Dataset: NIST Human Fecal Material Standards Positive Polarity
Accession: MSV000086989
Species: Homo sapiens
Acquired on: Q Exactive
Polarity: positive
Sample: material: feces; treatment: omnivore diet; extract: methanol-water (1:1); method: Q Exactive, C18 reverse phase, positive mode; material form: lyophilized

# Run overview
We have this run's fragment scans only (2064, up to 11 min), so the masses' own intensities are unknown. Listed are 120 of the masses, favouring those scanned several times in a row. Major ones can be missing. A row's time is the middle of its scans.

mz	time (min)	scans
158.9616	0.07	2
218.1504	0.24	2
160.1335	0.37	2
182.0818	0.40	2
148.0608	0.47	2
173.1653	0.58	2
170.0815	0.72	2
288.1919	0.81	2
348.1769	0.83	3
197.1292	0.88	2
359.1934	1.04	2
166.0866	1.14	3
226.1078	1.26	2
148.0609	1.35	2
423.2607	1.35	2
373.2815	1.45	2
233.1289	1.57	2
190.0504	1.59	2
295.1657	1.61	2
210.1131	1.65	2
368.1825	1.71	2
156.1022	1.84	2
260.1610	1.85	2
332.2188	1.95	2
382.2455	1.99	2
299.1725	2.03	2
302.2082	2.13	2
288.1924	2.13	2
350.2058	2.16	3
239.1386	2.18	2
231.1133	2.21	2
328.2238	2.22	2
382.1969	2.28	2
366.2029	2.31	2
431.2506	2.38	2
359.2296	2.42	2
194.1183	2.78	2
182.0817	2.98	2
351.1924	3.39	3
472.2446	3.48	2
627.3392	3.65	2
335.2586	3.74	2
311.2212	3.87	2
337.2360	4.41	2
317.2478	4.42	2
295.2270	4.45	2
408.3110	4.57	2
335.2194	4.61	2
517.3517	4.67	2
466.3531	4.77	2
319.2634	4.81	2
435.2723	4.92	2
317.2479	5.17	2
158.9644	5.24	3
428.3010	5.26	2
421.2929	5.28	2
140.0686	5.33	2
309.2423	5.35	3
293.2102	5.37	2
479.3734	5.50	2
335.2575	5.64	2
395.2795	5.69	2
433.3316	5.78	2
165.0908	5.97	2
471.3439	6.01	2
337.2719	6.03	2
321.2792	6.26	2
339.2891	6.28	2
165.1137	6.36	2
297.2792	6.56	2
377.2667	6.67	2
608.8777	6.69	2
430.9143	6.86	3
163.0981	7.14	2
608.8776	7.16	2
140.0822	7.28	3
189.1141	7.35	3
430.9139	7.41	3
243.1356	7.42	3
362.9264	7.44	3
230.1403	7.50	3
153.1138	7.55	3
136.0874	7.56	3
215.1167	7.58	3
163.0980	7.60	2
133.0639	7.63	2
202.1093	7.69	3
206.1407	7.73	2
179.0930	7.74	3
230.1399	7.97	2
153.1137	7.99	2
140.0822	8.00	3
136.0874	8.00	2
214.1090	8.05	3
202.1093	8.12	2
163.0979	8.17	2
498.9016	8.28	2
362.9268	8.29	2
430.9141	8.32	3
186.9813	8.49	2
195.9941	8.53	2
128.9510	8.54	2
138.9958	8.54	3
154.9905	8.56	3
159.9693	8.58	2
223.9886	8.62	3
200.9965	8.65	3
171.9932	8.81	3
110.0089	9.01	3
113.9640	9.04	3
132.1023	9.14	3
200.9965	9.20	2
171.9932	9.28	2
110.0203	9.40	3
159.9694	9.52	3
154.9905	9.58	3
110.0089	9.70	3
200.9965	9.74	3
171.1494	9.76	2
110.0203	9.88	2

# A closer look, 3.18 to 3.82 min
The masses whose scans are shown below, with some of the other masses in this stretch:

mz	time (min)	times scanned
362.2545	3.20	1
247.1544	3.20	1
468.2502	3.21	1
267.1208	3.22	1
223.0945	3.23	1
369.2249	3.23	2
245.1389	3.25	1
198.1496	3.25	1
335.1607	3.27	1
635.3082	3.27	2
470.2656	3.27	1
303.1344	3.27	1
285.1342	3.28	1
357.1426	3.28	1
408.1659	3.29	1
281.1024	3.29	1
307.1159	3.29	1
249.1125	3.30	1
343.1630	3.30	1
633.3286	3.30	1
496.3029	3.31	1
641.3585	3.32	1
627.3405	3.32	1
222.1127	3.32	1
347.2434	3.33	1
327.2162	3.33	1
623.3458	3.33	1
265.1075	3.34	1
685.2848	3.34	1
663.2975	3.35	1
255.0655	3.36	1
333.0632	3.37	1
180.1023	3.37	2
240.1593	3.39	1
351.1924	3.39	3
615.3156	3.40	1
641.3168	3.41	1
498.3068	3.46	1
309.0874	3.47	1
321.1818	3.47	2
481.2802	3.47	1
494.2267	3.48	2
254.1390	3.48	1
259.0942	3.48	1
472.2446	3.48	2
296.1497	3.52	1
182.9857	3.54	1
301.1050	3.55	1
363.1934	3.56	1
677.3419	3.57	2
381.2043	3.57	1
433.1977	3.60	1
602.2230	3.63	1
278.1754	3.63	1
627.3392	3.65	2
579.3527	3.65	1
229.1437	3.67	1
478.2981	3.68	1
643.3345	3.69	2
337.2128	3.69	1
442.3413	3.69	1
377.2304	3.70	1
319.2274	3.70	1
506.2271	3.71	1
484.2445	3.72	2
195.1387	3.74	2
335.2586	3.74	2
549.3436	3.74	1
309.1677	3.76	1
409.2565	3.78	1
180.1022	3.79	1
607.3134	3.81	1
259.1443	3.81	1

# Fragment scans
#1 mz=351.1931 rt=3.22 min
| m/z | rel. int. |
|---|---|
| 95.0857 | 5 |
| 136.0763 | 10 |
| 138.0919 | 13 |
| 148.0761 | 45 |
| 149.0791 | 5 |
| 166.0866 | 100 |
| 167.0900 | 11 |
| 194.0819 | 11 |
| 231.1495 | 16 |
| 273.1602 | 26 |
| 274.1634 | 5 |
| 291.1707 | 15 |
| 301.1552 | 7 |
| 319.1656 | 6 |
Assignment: Best ion formula, uncertain: C18H27N2O5+.
Assigned peaks:
- 95.0857 = C7H11+
- 136.0763 = C8H10NO+
- 138.0919 = C8H12NO+
- 148.0761 = C9H10NO+
- 166.0866 = C9H12NO2+
- 194.0819 = C10H12NO3+
- 231.1495 = C14H19N2O+
- 273.1602 = C16H21N2O2+ (loss of C2H6O3)
- 291.1707 = C16H23N2O3+ (loss of C2H4O2)
- 301.1552 = C17H21N2O3+
- 319.1656 = C17H23N2O4+ (loss of CH4O)

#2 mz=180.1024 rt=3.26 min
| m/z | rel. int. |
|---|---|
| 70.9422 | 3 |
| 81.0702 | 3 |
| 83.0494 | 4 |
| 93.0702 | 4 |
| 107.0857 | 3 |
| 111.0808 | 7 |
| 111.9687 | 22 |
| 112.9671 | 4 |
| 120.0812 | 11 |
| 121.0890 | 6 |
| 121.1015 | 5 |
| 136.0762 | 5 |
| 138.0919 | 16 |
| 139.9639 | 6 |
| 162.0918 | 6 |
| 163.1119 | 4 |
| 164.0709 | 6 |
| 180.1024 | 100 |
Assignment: Best ion formula, uncertain: C10H14NO2+.
Assigned peaks:
- 81.0702 = C6H9+ (loss of C4H5NO2)
- 83.0494 = C5H7O+ (loss of C5H7NO)
- 93.0702 = C7H9+ (loss of C3H5NO2)
- 107.0857 = C8H11+ (loss of C2H3NO2)
- 111.0808 = C7H11O+ (loss of C3H3NO)
- 120.0812 = C8H10N+ (loss of C2H4O2)
- 121.0890 = C8H11N+•
- 121.1015 = C9H13+ (loss of CHNO2)
- 136.0762 = C8H10NO+ (loss of C2H4O)
- 138.0919 = C8H12NO+ (loss of C2H2O)
- 162.0918 = C10H12NO+ (loss of H2O)
- 164.0709 = C9H10NO2+ (loss of CH4)
- 180.1024 = precursor

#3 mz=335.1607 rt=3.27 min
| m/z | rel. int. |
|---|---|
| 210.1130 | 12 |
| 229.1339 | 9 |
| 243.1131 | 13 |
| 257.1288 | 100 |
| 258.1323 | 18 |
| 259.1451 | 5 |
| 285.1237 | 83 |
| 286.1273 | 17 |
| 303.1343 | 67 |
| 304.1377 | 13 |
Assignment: Ion C17H23N2O5+, likely [M+H]+ of C17H22N2O5; structure open.
Assigned peaks:
- 210.1130 = C11H16NO3+
- 229.1339 = C14H17N2O+
- 243.1131 = C14H15N2O2+ (loss of C3H8O3)
- 257.1288 = C15H17N2O2+ (loss of C2H6O3)
- 259.1451 = C15H19N2O2+ (loss of C2H4O3)
- 285.1237 = C16H17N2O3+
- 303.1343 = C16H19N2O4+ (loss of CH4O)

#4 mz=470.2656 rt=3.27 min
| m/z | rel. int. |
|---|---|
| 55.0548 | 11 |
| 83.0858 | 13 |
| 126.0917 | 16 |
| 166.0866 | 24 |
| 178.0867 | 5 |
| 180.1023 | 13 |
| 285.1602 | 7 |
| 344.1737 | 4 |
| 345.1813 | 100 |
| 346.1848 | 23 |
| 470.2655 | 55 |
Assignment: Best ion formula, uncertain: C26H36N3O5+. Possibly formed in the source.
Assigned peaks:
- 55.0548 = C4H7+
- 83.0858 = C6H11+
- 126.0917 = C7H12NO+
- 166.0866 = C9H12NO2+
- 178.0867 = C10H12NO2+
- 180.1023 = C10H14NO2+
- 285.1602 = C17H21N2O2+
- 345.1813 = C19H25N2O4+
- 470.2655 = precursor

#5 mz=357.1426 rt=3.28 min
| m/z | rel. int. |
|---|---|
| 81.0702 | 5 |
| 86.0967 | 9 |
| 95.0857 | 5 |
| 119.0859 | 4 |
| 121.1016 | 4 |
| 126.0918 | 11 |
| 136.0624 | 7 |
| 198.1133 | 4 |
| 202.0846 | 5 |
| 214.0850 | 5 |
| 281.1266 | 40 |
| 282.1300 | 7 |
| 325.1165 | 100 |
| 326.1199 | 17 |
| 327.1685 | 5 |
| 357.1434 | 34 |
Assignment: Comes out with scan 3, and the two masses fit one molecule, C17H22N2O5, as [M+H]+ there and [M+Na]+ here. That would make the ion C17H22N2NaO5+.
Assigned peaks:
- 81.0702 = C6H9+
- 86.0967 = C5H12N+
- 95.0857 = C7H11+
- 119.0859 = C9H11+
- 121.1016 = C9H13+
- 126.0918 = C7H12NO+
- 198.1133 = C10H16NO3+
- 202.0846 = C10H13NNaO2+
- 214.0850 = C11H13NNaO2+
- 281.1266 = C15H18N2NaO2+ (loss of C2H4O3)
- 325.1165 = C16H18N2NaO4+ (loss of CH4O)
- 357.1434 = precursor

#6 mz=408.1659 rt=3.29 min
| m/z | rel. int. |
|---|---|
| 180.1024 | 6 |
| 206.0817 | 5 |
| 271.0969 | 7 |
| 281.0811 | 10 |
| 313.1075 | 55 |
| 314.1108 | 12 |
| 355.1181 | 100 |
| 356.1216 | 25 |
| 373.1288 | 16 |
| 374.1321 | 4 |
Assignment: [M+NH4]+ of C20H22O8; best candidate, uncertain: COc1cc(CCC(=O)O)cc(-c2cc(CCC(=O)O)cc(OC)c2O)c1O.
Ranked candidates for C20H22O8 [M+NH4]+:
- COc1cc(CCC(=O)O)cc(-c2cc(CCC(=O)O)cc(OC)c2O)c1O, p=0.64
- something else, p=0.36
Assigned peaks:
- 180.1024 = C10H14NO2+
- 206.0817 = C11H12NO3+
- 271.0969 = C16H15O4+
- 281.0811 = C17H13O4+
- 313.1075 = C18H17O5+
- 355.1181 = C20H19O6+ (loss of 2 H2O + NH3)
- 373.1288 = C20H21O7+ (loss of H2O + NH3)

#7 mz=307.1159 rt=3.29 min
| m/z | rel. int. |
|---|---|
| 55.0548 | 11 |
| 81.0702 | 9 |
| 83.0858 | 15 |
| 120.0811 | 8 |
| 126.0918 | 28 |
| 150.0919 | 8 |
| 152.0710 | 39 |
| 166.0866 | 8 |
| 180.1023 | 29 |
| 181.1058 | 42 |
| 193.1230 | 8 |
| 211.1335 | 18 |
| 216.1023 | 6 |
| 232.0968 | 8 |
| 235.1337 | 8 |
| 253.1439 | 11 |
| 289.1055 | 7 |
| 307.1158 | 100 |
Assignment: Losses from the precursor: H2O to 289.1055. Low-mass fragments fit 152.0710 C8H10NO2+, 150.0919 C9H12NO+, 126.0918 C7H12NO+, 120.0811 C8H10N+, 83.0858 C6H11+, 81.0702 C6H9+, 55.0548 C4H7+. Possible markers: 120.0811 (phenylalanine immonium).

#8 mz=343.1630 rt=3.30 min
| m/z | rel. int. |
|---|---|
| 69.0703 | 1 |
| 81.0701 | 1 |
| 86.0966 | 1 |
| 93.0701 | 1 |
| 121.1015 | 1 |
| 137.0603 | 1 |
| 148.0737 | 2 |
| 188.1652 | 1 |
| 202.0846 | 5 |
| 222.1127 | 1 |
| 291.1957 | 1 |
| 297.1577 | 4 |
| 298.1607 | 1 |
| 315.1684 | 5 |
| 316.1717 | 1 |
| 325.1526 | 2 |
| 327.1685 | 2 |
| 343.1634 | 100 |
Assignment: Ion C17H24N2NaO4+, likely [M+Na]+ of C17H24N2O4; structure open.
Ranked candidates for C17H24N2O4 [M+Na]+:
- COC(=O)C(Cc1ccccc1)NC(=O)C(CC(C)C)NC=O, p=0.25
- 5-formamido-6-oxo-6-(4-phenylbutylamino)hexanoic acid, O=CNC(CCCC(=O)O)C(=O)NCCCCc1ccccc1, p=0.03
- something else, p=0.72
Assigned peaks:
- 69.0703 = C5H9+
- 81.0701 = C6H9+
- 86.0966 = C5H12N+
- 93.0701 = C7H9+
- 121.1015 = C9H13+
- 137.0603 = C8H9O2+
- 148.0737 = C7H11NNaO+
- 202.0846 = C10H13NNaO2+
- 222.1127 = C12H16NO3+
- 297.1577 = C16H22N2NaO2+ (loss of CH2O2)
- 315.1684 = C16H24N2NaO3+ (loss of CO)
- 325.1526 = C17H22N2NaO3+ (loss of H2O)
- 343.1634 = precursor

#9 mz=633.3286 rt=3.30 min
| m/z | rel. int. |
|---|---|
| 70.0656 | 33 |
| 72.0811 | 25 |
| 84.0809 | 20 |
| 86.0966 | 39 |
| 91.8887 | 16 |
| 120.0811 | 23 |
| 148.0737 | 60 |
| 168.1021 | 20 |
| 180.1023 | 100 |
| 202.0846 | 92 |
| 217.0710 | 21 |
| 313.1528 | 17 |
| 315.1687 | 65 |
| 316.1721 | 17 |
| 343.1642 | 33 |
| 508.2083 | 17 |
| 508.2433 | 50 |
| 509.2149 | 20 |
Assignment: Best ion formula, uncertain: C33H46N4NaO7+. This ion alone may not settle the call.
Assigned peaks:
- 70.0656 = C4H8N+
- 72.0811 = C4H10N+
- 84.0809 = C5H10N+
- 86.0966 = C5H12N+
- 120.0811 = C8H10N+
- 148.0737 = C7H11NNaO+
- 168.1021 = C9H14NO2+
- 180.1023 = C10H14NO2+
- 202.0846 = C10H13NNaO2+
- 313.1528 = C16H22N2NaO3+
- 315.1687 = C16H24N2NaO3+
- 343.1642 = C17H24N2NaO4+
- 508.2433 = C26H35N3NaO6+
- 509.2149 = C25H32N3NaO7+•

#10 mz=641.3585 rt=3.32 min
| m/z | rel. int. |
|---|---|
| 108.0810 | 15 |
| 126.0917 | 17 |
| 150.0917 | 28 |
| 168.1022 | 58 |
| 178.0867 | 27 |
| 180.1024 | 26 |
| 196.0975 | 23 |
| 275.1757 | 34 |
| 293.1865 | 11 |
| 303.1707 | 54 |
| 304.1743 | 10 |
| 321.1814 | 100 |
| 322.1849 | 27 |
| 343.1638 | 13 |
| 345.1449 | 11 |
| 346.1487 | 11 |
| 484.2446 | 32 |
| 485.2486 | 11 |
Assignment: The ion at 321.1814 would be the monomer if this is a proton-bound dimer. Low-mass fragments fit 150.0917 C9H12NO+, 126.0917 C7H12NO+, 108.0810 C7H10N+.

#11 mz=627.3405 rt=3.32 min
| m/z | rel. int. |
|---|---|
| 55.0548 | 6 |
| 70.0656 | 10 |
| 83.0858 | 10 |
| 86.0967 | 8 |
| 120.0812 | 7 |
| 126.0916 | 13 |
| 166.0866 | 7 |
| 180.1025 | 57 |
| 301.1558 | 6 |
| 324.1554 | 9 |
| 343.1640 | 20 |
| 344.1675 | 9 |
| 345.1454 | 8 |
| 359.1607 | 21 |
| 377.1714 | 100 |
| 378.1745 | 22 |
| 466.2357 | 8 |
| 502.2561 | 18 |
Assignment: Ion C33H47N4O8+, likely [M+H]+ of C33H46N4O8; structure open. Class: Tetrapyrroles and derivatives.
Assigned peaks:
- 55.0548 = C4H7+
- 70.0656 = C4H8N+
- 83.0858 = C6H11+
- 86.0967 = C5H12N+
- 120.0812 = C8H10N+
- 126.0916 = C7H12NO+
- 166.0866 = C9H12NO2+
- 180.1025 = C10H14NO2+
- 301.1558 = C17H21N2O3+
- 324.1554 = C15H22N3O5+
- 343.1640 = C16H25NO7+•
- 345.1454 = C18H21N2O5+
- 359.1607 = C19H23N2O5+
- 377.1714 = C19H25N2O6+
- 466.2357 = C26H32N3O5+
- 502.2561 = C26H36N3O7+

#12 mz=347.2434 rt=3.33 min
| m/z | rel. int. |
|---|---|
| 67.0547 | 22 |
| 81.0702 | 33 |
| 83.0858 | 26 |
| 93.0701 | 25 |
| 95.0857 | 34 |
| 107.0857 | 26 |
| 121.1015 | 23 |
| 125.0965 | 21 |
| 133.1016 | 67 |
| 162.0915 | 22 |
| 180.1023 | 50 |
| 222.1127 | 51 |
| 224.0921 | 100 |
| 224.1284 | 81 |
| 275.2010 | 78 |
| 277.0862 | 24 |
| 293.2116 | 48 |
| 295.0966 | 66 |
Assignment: Ion C18H35O6+, likely [M+H]+ of C18H34O6; structure open.
Assigned peaks:
- 67.0547 = C5H7+
- 81.0702 = C6H9+
- 83.0858 = C6H11+
- 93.0701 = C7H9+
- 95.0857 = C7H11+
- 107.0857 = C8H11+
- 121.1015 = C9H13+
- 125.0965 = C8H13O+
- 133.1016 = C10H13+
- 275.2010 = C18H27O2+
- 293.2116 = C18H29O3+ (loss of 3 H2O)

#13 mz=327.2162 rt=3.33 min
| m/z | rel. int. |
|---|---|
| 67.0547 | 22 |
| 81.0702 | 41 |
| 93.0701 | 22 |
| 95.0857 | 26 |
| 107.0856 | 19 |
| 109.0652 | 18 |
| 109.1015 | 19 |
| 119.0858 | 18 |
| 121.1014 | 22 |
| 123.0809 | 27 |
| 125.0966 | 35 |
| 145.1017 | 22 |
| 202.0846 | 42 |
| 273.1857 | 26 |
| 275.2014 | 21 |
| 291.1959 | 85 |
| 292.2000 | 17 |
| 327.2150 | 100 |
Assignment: Losses from the precursor: 2 H2O to 291.1959, 3 H2O to 273.1857. Low-mass fragments fit 145.1017 C11H13+, 125.0966 C8H13O+, 123.0809 C8H11O+, 121.1014 C9H13+, 119.0858 C9H11+, 109.1015 C8H13+, 109.0652 C7H9O+, 107.0856 C8H11+, 95.0857 C7H11+, 93.0701 C7H9+, 81.0702 C6H9+, 67.0547 C5H7+.

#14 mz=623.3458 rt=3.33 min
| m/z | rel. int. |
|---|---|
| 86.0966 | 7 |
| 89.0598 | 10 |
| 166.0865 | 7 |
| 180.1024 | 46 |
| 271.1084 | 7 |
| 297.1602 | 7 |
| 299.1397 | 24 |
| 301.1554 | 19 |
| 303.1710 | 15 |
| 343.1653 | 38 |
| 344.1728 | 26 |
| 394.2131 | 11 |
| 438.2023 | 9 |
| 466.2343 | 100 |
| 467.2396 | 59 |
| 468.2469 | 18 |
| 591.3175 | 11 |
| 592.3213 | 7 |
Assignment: Best ion formula, uncertain: C34H47N4O7+.
Assigned peaks:
- 86.0966 = C5H12N+
- 166.0865 = C9H12NO2+
- 180.1024 = C10H14NO2+
- 271.1084 = C15H15N2O3+
- 297.1602 = C18H21N2O2+
- 299.1397 = C17H19N2O3+
- 301.1554 = C17H21N2O3+
- 303.1710 = C17H23N2O3+
- 343.1653 = C19H23N2O4+
- 344.1728 = C19H24N2O4+•
- 394.2131 = C23H28N3O3+
- 438.2023 = C24H28N3O5+
- 466.2343 = C26H32N3O5+
- 591.3175 = C33H43N4O6+ (loss of CH4O)

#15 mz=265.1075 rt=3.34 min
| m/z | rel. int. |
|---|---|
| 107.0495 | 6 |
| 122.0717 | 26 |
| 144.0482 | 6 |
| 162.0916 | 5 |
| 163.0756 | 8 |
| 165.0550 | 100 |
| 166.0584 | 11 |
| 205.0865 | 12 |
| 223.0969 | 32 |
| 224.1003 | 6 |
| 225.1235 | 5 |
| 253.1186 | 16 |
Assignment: Best ion formula, uncertain: C14H17O5+.
Assigned peaks:
- 107.0495 = C7H7O+
- 163.0756 = C10H11O2+
- 165.0550 = C9H9O3+
- 205.0865 = C12H13O3+ (loss of C2H4O2)
- 223.0969 = C12H15O4+ (loss of C2H2O)

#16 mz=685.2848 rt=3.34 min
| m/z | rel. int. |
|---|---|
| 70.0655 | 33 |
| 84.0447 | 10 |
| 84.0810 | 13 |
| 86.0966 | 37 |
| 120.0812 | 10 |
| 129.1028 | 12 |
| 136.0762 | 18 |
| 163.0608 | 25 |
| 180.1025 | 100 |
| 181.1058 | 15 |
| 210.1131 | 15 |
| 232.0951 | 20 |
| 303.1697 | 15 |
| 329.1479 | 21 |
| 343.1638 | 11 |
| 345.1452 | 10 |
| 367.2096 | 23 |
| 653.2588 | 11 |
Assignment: Best ion formula, uncertain: C35H42N4NaO9+. This ion alone may not settle the call.
Assigned peaks:
- 70.0655 = C4H8N+
- 84.0447 = C4H6NO+
- 84.0810 = C5H10N+
- 86.0966 = C5H12N+
- 120.0812 = C8H10N+
- 129.1028 = C6H13N2O+
- 136.0762 = C8H10NO+
- 163.0608 = C6H11O5+
- 180.1025 = C10H14NO2+
- 210.1131 = C11H16NO3+
- 232.0951 = C11H15NNaO3+
- 303.1697 = C15H24N2NaO3+
- 329.1479 = C16H22N2NaO4+
- 343.1638 = C17H24N2NaO4+
- 345.1452 = C18H21N2O5+
- 653.2588 = C34H38N4NaO8+ (loss of CH4O)

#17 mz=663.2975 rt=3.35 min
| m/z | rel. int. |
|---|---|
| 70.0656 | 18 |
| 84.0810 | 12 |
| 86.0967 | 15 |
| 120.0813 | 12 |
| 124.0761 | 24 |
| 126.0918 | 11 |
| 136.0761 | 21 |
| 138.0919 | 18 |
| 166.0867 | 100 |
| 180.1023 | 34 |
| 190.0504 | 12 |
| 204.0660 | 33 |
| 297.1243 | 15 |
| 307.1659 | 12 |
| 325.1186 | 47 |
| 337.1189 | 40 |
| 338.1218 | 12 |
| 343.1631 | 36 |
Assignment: Low-mass fragments fit 138.0919 C8H12NO+, 136.0761 C8H10NO+, 126.0918 C7H12NO+, 124.0761 C7H10NO+, 120.0813 C8H10N+, 86.0967 C5H12N+, 84.0810 C5H10N+, 70.0656 C4H8N+. Possible markers: 136.0761 (tyrosine immonium), 86.0967 (leucine or isoleucine immonium), 70.0656 (proline immonium).

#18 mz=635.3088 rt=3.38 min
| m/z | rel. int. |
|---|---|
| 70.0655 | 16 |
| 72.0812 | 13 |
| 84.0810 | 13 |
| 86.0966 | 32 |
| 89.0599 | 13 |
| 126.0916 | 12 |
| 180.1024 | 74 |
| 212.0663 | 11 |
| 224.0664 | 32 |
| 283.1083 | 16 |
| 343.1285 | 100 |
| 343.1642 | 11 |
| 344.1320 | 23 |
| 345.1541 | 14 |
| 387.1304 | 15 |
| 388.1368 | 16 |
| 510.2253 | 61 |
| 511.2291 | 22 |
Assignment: Ion C34H43N4O8+, likely [M+H]+ of C34H42N4O8; structure open. Class: Tetrapyrroles and derivatives.
Assigned peaks:
- 70.0655 = C4H8N+
- 72.0812 = C4H10N+
- 84.0810 = C5H10N+
- 86.0966 = C5H12N+
- 126.0916 = C7H12NO+
- 180.1024 = C10H14NO2+
- 212.0663 = C8H10N3O4+
- 224.0664 = C9H10N3O4+
- 283.1083 = C16H15N2O3+
- 343.1285 = C18H19N2O5+
- 343.1642 = C16H25NO7+•
- 387.1304 = C18H19N4O6+
- 510.2253 = C27H32N3O7+

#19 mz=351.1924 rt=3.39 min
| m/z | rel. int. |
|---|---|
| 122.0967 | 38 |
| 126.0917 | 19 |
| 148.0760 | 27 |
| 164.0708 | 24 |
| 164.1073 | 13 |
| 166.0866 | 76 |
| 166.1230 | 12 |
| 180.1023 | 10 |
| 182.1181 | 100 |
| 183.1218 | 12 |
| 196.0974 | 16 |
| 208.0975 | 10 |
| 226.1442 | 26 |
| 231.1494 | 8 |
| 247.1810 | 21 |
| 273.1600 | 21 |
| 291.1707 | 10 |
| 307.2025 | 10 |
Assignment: Best ion formula, uncertain: C18H27N2O5+. A better scan would help confirm this.
Assigned peaks:
- 122.0967 = C8H12N+
- 126.0917 = C7H12NO+
- 148.0760 = C9H10NO+
- 164.0708 = C9H10NO2+
- 164.1073 = C10H14NO+
- 166.0866 = C9H12NO2+
- 166.1230 = C10H16NO+
- 180.1023 = C10H14NO2+
- 182.1181 = C10H16NO2+
- 196.0974 = C10H14NO3+
- 208.0975 = C11H14NO3+
- 226.1442 = C12H20NO3+
- 231.1494 = C14H19N2O+
- 247.1810 = C15H23N2O+
- 273.1600 = C16H21N2O2+ (loss of C2H6O3)
- 291.1707 = C16H23N2O3+ (loss of C2H4O2)
- 307.2025 = C17H27N2O3+ (loss of CO2)

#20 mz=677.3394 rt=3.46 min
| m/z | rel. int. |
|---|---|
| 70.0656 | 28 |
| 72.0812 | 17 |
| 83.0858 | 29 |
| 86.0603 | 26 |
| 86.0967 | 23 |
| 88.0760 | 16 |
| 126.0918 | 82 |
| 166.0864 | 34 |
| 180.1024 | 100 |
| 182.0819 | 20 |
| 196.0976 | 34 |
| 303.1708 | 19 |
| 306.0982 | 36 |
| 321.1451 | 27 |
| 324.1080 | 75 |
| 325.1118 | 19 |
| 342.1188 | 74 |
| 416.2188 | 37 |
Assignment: Low-mass fragments fit 126.0918 C7H12NO+, 88.0760 C4H10NO+, 86.0967 C5H12N+, 86.0603 C4H8NO+, 83.0858 C6H11+, 72.0812 C4H10N+, 70.0656 C4H8N+. Possible markers: 86.0967 (leucine or isoleucine immonium), 70.0656 (proline immonium).

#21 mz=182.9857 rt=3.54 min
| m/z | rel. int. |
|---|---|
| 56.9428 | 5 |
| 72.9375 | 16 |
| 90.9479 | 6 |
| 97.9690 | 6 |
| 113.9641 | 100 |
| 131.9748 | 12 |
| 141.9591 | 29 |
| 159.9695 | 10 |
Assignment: Reads as inorganic or metal-containing ion.

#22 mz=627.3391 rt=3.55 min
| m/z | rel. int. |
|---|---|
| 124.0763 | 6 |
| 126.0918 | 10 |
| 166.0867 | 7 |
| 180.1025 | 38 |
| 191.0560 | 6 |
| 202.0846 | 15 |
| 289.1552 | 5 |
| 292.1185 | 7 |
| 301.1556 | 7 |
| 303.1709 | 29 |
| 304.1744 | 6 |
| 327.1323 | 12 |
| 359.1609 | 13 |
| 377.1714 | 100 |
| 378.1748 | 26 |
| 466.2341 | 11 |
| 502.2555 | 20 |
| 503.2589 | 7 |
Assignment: Ion C33H47N4O8+, likely [M+H]+ of C33H46N4O8; structure open. A better scan would help confirm this.
Assigned peaks:
- 124.0763 = C7H10NO+
- 126.0918 = C7H12NO+
- 166.0867 = C9H12NO2+
- 180.1025 = C10H14NO2+
- 289.1552 = C16H21N2O3+
- 292.1185 = C15H18NO5+
- 301.1556 = C17H21N2O3+
- 303.1709 = C17H23N2O3+
- 327.1323 = C15H21NO7+•
- 359.1609 = C19H23N2O5+
- 377.1714 = C19H25N2O6+
- 466.2341 = C26H32N3O5+
- 502.2555 = C26H36N3O7+

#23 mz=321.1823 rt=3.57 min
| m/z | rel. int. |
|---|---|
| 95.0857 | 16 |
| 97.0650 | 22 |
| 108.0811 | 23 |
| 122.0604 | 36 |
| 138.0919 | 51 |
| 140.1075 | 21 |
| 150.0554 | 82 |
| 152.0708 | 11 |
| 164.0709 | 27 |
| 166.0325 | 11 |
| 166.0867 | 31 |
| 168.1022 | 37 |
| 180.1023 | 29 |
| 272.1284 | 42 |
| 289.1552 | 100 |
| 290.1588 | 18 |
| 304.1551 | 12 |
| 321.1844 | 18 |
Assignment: Tentative formulas, best first: C17H25N2O4+ 0.57. Under C17H25N2O4+: fragment formulas: 304.1551 C17H22NO4+, 289.1552 C16H21N2O3+, 272.1284 C16H18NO3+, 180.1023 C10H14NO2+, 168.1022 C9H14NO2+, 166.0867 C9H12NO2+, 164.0709 C9H10NO2+, 152.0708 C8H10NO2+, 150.0554 C8H8NO2+, 140.1075 C8H14NO+, 138.0919 C8H12NO+, 122.0604 C7H8NO+, 108.0811 C7H10N+, 97.0650 C6H9O+, 95.0857 C7H11+. Losses from the precursor: NH3 to 304.1551, CH4O to 289.1552.

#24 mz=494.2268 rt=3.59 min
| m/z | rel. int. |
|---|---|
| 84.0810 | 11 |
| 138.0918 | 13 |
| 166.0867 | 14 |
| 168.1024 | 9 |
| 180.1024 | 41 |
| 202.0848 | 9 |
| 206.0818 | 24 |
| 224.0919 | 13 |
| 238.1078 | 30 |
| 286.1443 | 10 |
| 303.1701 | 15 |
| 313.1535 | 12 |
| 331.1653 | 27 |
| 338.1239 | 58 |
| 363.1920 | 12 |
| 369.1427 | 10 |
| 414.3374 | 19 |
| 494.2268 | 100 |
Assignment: Ion C25H33N3NaO6+, likely [M+Na]+ of C25H33N3O6; structure open. This ion alone may not settle the call.
Assigned peaks:
- 84.0810 = C5H10N+
- 138.0918 = C8H12NO+
- 166.0867 = C9H12NO2+
- 168.1024 = C9H14NO2+
- 180.1024 = C10H14NO2+
- 202.0848 = C10H13NNaO2+
- 206.0818 = C11H12NO3+
- 224.0919 = C11H14NO4+
- 238.1078 = C12H16NO4+
- 286.1443 = C17H20NO3+
- 303.1701 = C17H23N2O3+
- 313.1535 = C16H22N2NaO3+
- 331.1653 = C18H23N2O4+
- 338.1239 = C17H19N2NaO4+•
- 363.1920 = C19H27N2O5+
- 369.1427 = C18H22N2NaO5+
- 494.2268 = precursor

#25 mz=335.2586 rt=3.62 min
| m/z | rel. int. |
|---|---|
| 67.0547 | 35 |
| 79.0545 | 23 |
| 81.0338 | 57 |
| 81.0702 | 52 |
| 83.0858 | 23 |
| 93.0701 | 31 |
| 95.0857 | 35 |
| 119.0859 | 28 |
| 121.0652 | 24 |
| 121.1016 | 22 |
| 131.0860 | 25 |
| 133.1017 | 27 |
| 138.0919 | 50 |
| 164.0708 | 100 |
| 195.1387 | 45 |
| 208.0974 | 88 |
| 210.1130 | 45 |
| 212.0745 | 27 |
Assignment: The ion is C21H35O3+.
Assigned peaks:
- 67.0547 = C5H7+
- 79.0545 = C6H7+
- 81.0338 = C5H5O+
- 81.0702 = C6H9+
- 83.0858 = C6H11+
- 93.0701 = C7H9+
- 95.0857 = C7H11+
- 119.0859 = C9H11+
- 121.0652 = C8H9O+
- 121.1016 = C9H13+
- 131.0860 = C10H11+
- 133.1017 = C10H13+
- 195.1387 = C12H19O2+

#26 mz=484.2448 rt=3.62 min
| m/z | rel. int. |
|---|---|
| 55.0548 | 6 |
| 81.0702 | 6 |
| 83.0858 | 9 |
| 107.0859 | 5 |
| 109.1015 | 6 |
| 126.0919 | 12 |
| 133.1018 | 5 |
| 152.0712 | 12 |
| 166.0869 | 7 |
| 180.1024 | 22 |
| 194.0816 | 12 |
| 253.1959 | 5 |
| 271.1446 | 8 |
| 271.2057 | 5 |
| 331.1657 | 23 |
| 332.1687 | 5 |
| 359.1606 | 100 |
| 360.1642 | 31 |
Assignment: Ion C26H34N3O6+, likely [M+H]+ of C26H33N3O6; structure open. Class: Tetrapyrroles and derivatives.
Assigned peaks:
- 55.0548 = C4H7+
- 81.0702 = C6H9+
- 83.0858 = C6H11+
- 107.0859 = C8H11+
- 109.1015 = C8H13+
- 126.0919 = C7H12NO+
- 133.1018 = C10H13+
- 152.0712 = C8H10NO2+
- 166.0869 = C9H12NO2+
- 180.1024 = C10H14NO2+
- 194.0816 = C10H12NO3+
- 253.1959 = C19H25+
- 271.1446 = C16H19N2O2+
- 271.2057 = C19H27O+
- 331.1657 = C18H23N2O4+
- 359.1606 = C19H23N2O5+

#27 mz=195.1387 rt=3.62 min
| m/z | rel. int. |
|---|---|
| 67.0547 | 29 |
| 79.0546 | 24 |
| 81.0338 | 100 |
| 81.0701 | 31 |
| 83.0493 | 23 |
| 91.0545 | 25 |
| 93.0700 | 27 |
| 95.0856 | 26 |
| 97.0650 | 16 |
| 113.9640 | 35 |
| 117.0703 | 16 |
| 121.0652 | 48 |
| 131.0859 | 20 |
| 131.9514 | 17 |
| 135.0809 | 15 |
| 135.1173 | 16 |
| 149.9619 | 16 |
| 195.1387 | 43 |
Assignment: Ion C12H19O2+, likely [M+H]+ of C12H18O2; structure open.
Assigned peaks:
- 67.0547 = C5H7+
- 79.0546 = C6H7+
- 81.0338 = C5H5O+
- 81.0701 = C6H9+
- 83.0493 = C5H7O+
- 91.0545 = C7H7+
- 93.0700 = C7H9+
- 95.0856 = C7H11+
- 97.0650 = C6H9O+ (loss of C6H10O)
- 117.0703 = C9H9+
- 121.0652 = C8H9O+ (loss of C4H10O)
- 131.0859 = C10H11+
- 135.0809 = C9H11O+ (loss of C3H8O)
- 135.1173 = C10H15+ (loss of C2H4O2)
- 195.1387 = precursor

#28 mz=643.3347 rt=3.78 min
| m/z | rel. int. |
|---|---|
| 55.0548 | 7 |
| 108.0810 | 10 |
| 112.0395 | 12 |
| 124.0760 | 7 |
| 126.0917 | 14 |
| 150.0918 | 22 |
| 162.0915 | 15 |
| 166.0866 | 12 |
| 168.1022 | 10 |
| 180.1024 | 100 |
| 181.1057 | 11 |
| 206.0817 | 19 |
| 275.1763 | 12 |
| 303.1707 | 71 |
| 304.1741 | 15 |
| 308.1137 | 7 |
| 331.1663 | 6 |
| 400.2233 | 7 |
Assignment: Tentative formulas, best first: C33H47N4O9+ 0.11. Low-mass fragments fit 150.0918 C9H12NO+, 126.0917 C7H12NO+, 124.0760 C7H10NO+, 112.0395 C5H6NO2+, 108.0810 C7H10N+, 55.0548 C4H7+.

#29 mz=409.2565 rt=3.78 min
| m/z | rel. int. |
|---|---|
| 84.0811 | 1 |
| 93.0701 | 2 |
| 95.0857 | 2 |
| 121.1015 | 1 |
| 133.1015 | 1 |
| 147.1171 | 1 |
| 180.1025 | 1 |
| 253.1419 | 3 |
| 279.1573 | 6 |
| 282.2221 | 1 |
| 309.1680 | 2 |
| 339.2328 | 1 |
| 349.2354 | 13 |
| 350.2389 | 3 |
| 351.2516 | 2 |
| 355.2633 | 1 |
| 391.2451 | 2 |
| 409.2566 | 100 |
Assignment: Best ion formula, uncertain: C21H38NaO6+.
Assigned peaks:
- 93.0701 = C7H9+
- 95.0857 = C7H11+
- 121.1015 = C9H13+
- 133.1015 = C10H13+
- 147.1171 = C11H15+
- 253.1419 = C12H22NaO4+
- 279.1573 = C14H24NaO4+
- 309.1680 = C15H26NaO5+
- 349.2354 = C19H34NaO4+ (loss of C2H4O2)
- 351.2516 = C19H36NaO4+ (loss of C2H2O2)
- 391.2451 = C21H36NaO5+ (loss of H2O)
- 409.2566 = precursor

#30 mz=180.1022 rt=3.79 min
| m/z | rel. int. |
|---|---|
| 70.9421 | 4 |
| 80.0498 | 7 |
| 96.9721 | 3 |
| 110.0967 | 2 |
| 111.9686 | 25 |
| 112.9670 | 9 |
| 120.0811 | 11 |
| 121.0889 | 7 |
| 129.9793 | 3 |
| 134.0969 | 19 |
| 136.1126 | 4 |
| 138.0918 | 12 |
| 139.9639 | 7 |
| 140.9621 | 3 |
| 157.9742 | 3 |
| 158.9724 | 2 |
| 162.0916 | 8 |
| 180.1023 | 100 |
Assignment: Best ion formula, uncertain: C10H14NO2+.
Assigned peaks:
- 80.0498 = C5H6N+
- 110.0967 = C7H12N+ (loss of C3H2O2)
- 120.0811 = C8H10N+ (loss of C2H4O2)
- 121.0889 = C8H11N+•
- 134.0969 = C9H12N+ (loss of CH2O2)
- 136.1126 = C9H14N+ (loss of CO2)
- 138.0918 = C8H12NO+ (loss of C2H2O)
- 162.0916 = C10H12NO+ (loss of H2O)
- 180.1023 = precursor

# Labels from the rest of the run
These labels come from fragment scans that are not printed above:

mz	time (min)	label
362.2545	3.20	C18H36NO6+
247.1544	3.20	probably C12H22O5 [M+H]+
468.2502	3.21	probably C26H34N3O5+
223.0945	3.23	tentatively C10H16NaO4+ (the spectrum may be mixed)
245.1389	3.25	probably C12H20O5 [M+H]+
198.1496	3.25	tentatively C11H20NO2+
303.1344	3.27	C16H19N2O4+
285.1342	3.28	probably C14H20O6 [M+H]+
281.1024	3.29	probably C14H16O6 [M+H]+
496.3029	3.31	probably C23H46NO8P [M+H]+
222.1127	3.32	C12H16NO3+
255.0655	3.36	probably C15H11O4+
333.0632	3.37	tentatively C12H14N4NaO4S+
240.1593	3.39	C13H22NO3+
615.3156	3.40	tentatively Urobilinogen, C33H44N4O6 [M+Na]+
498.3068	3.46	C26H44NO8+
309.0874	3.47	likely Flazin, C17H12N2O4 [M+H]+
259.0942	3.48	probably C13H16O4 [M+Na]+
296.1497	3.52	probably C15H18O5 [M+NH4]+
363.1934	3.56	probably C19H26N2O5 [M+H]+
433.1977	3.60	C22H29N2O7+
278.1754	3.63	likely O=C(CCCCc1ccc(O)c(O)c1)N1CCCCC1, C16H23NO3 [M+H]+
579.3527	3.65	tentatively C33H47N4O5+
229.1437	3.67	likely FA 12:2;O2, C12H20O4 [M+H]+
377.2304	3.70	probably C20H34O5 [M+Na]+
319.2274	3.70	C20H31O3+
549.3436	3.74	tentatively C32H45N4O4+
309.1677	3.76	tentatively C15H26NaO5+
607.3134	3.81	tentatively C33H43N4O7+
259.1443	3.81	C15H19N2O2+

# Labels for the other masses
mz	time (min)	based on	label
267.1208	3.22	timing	probably [M+Na]+ of the molecule that gives 245.1389 (C12H20O5)
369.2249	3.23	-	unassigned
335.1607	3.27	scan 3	probably C17H22N2O5 [M+H]+
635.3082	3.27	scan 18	probably C34H42N4O8 [M+H]+
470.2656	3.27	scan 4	tentatively C26H36N3O5+
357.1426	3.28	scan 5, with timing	probably [M+Na]+ of the molecule that gives 335.1607 (C17H22N2O5)
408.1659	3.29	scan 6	tentatively COc1cc(CCC(=O)O)cc(-c2cc(CCC(=O)O)cc(OC)c2O)c1O, C20H22O8 [M+NH4]+
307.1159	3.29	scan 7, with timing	probably [M+Na]+ of the molecule that gives 285.1342 (C14H20O6)
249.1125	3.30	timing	probably [M+H-2H2O]+ of the molecule that gives 285.1342 (C14H20O6)
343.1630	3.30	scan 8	probably C17H24N2O4 [M+Na]+
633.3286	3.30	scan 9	tentatively C33H46N4NaO7+
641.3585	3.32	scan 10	unassigned
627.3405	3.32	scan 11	probably C33H46N4O8 [M+H]+
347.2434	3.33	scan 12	probably C18H34O6 [M+H]+
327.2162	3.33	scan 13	unassigned
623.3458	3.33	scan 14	tentatively C34H47N4O7+
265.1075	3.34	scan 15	tentatively C14H17O5+
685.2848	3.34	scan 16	tentatively C35H42N4NaO9+
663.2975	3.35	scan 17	unassigned
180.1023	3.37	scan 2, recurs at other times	tentatively C10H14NO2+ (perhaps background, or a peak's tail)
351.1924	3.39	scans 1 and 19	tentatively C18H27N2O5+
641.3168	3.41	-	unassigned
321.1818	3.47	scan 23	unassigned
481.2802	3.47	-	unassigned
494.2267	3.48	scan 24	probably C25H33N3O6 [M+Na]+
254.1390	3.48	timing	probably [M+NH4]+ of the molecule that gives 259.0942 (C13H16O4)
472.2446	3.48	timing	probably [M+H]+ of the molecule that gives 494.2267 (C25H33N3O6)
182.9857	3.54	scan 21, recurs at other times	probably an inorganic or metal-containing ion (perhaps background, or a peak's tail)
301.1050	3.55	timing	probably [M+Na]+ of the molecule that gives 296.1497 (C15H18O5)
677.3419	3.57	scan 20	unassigned
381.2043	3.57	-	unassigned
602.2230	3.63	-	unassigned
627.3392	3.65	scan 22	probably C33H46N4O8 [M+H]+
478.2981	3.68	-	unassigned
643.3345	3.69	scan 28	unassigned
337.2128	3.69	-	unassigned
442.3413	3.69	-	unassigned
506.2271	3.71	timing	probably [M+Na]+ of the molecule that gives 484.2445 (C26H33N3O6)
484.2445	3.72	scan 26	probably C26H33N3O6 [M+H]+
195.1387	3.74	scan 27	probably C12H18O2 [M+H]+
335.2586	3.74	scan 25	C21H35O3+
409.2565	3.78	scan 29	tentatively C21H38NaO6+
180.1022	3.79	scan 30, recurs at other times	tentatively C10H14NO2+ (perhaps background, or a peak's tail)

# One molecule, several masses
- At 3.25 min, 2 masses probably come from one molecule, C12H20O5: 245.1389 [M+H]+ and 267.1208 [M+Na]+.
- At 3.27 min, 2 masses probably come from one molecule, C17H22N2O5: 335.1607 [M+H]+ and 357.1426 [M+Na]+.
- At 3.28 min, 3 masses probably come from one molecule, C14H20O6: 285.1342 [M+H]+, 307.1159 [M+Na]+ and 249.1125 [M+H-2H2O]+.
- At 3.48 min, 2 masses probably come from one molecule, C25H33N3O6: 494.2267 [M+Na]+ and 472.2446 [M+H]+.
- At 3.48 min, 2 masses probably come from one molecule, C13H16O4: 259.0942 [M+Na]+ and 254.1390 [M+NH4]+.
- At 3.52 min, 2 masses probably come from one molecule, C15H18O5: 296.1497 [M+NH4]+ and 301.1050 [M+Na]+.
- At 3.72 min, 2 masses probably come from one molecule, C26H33N3O6: 484.2445 [M+H]+ and 506.2271 [M+Na]+.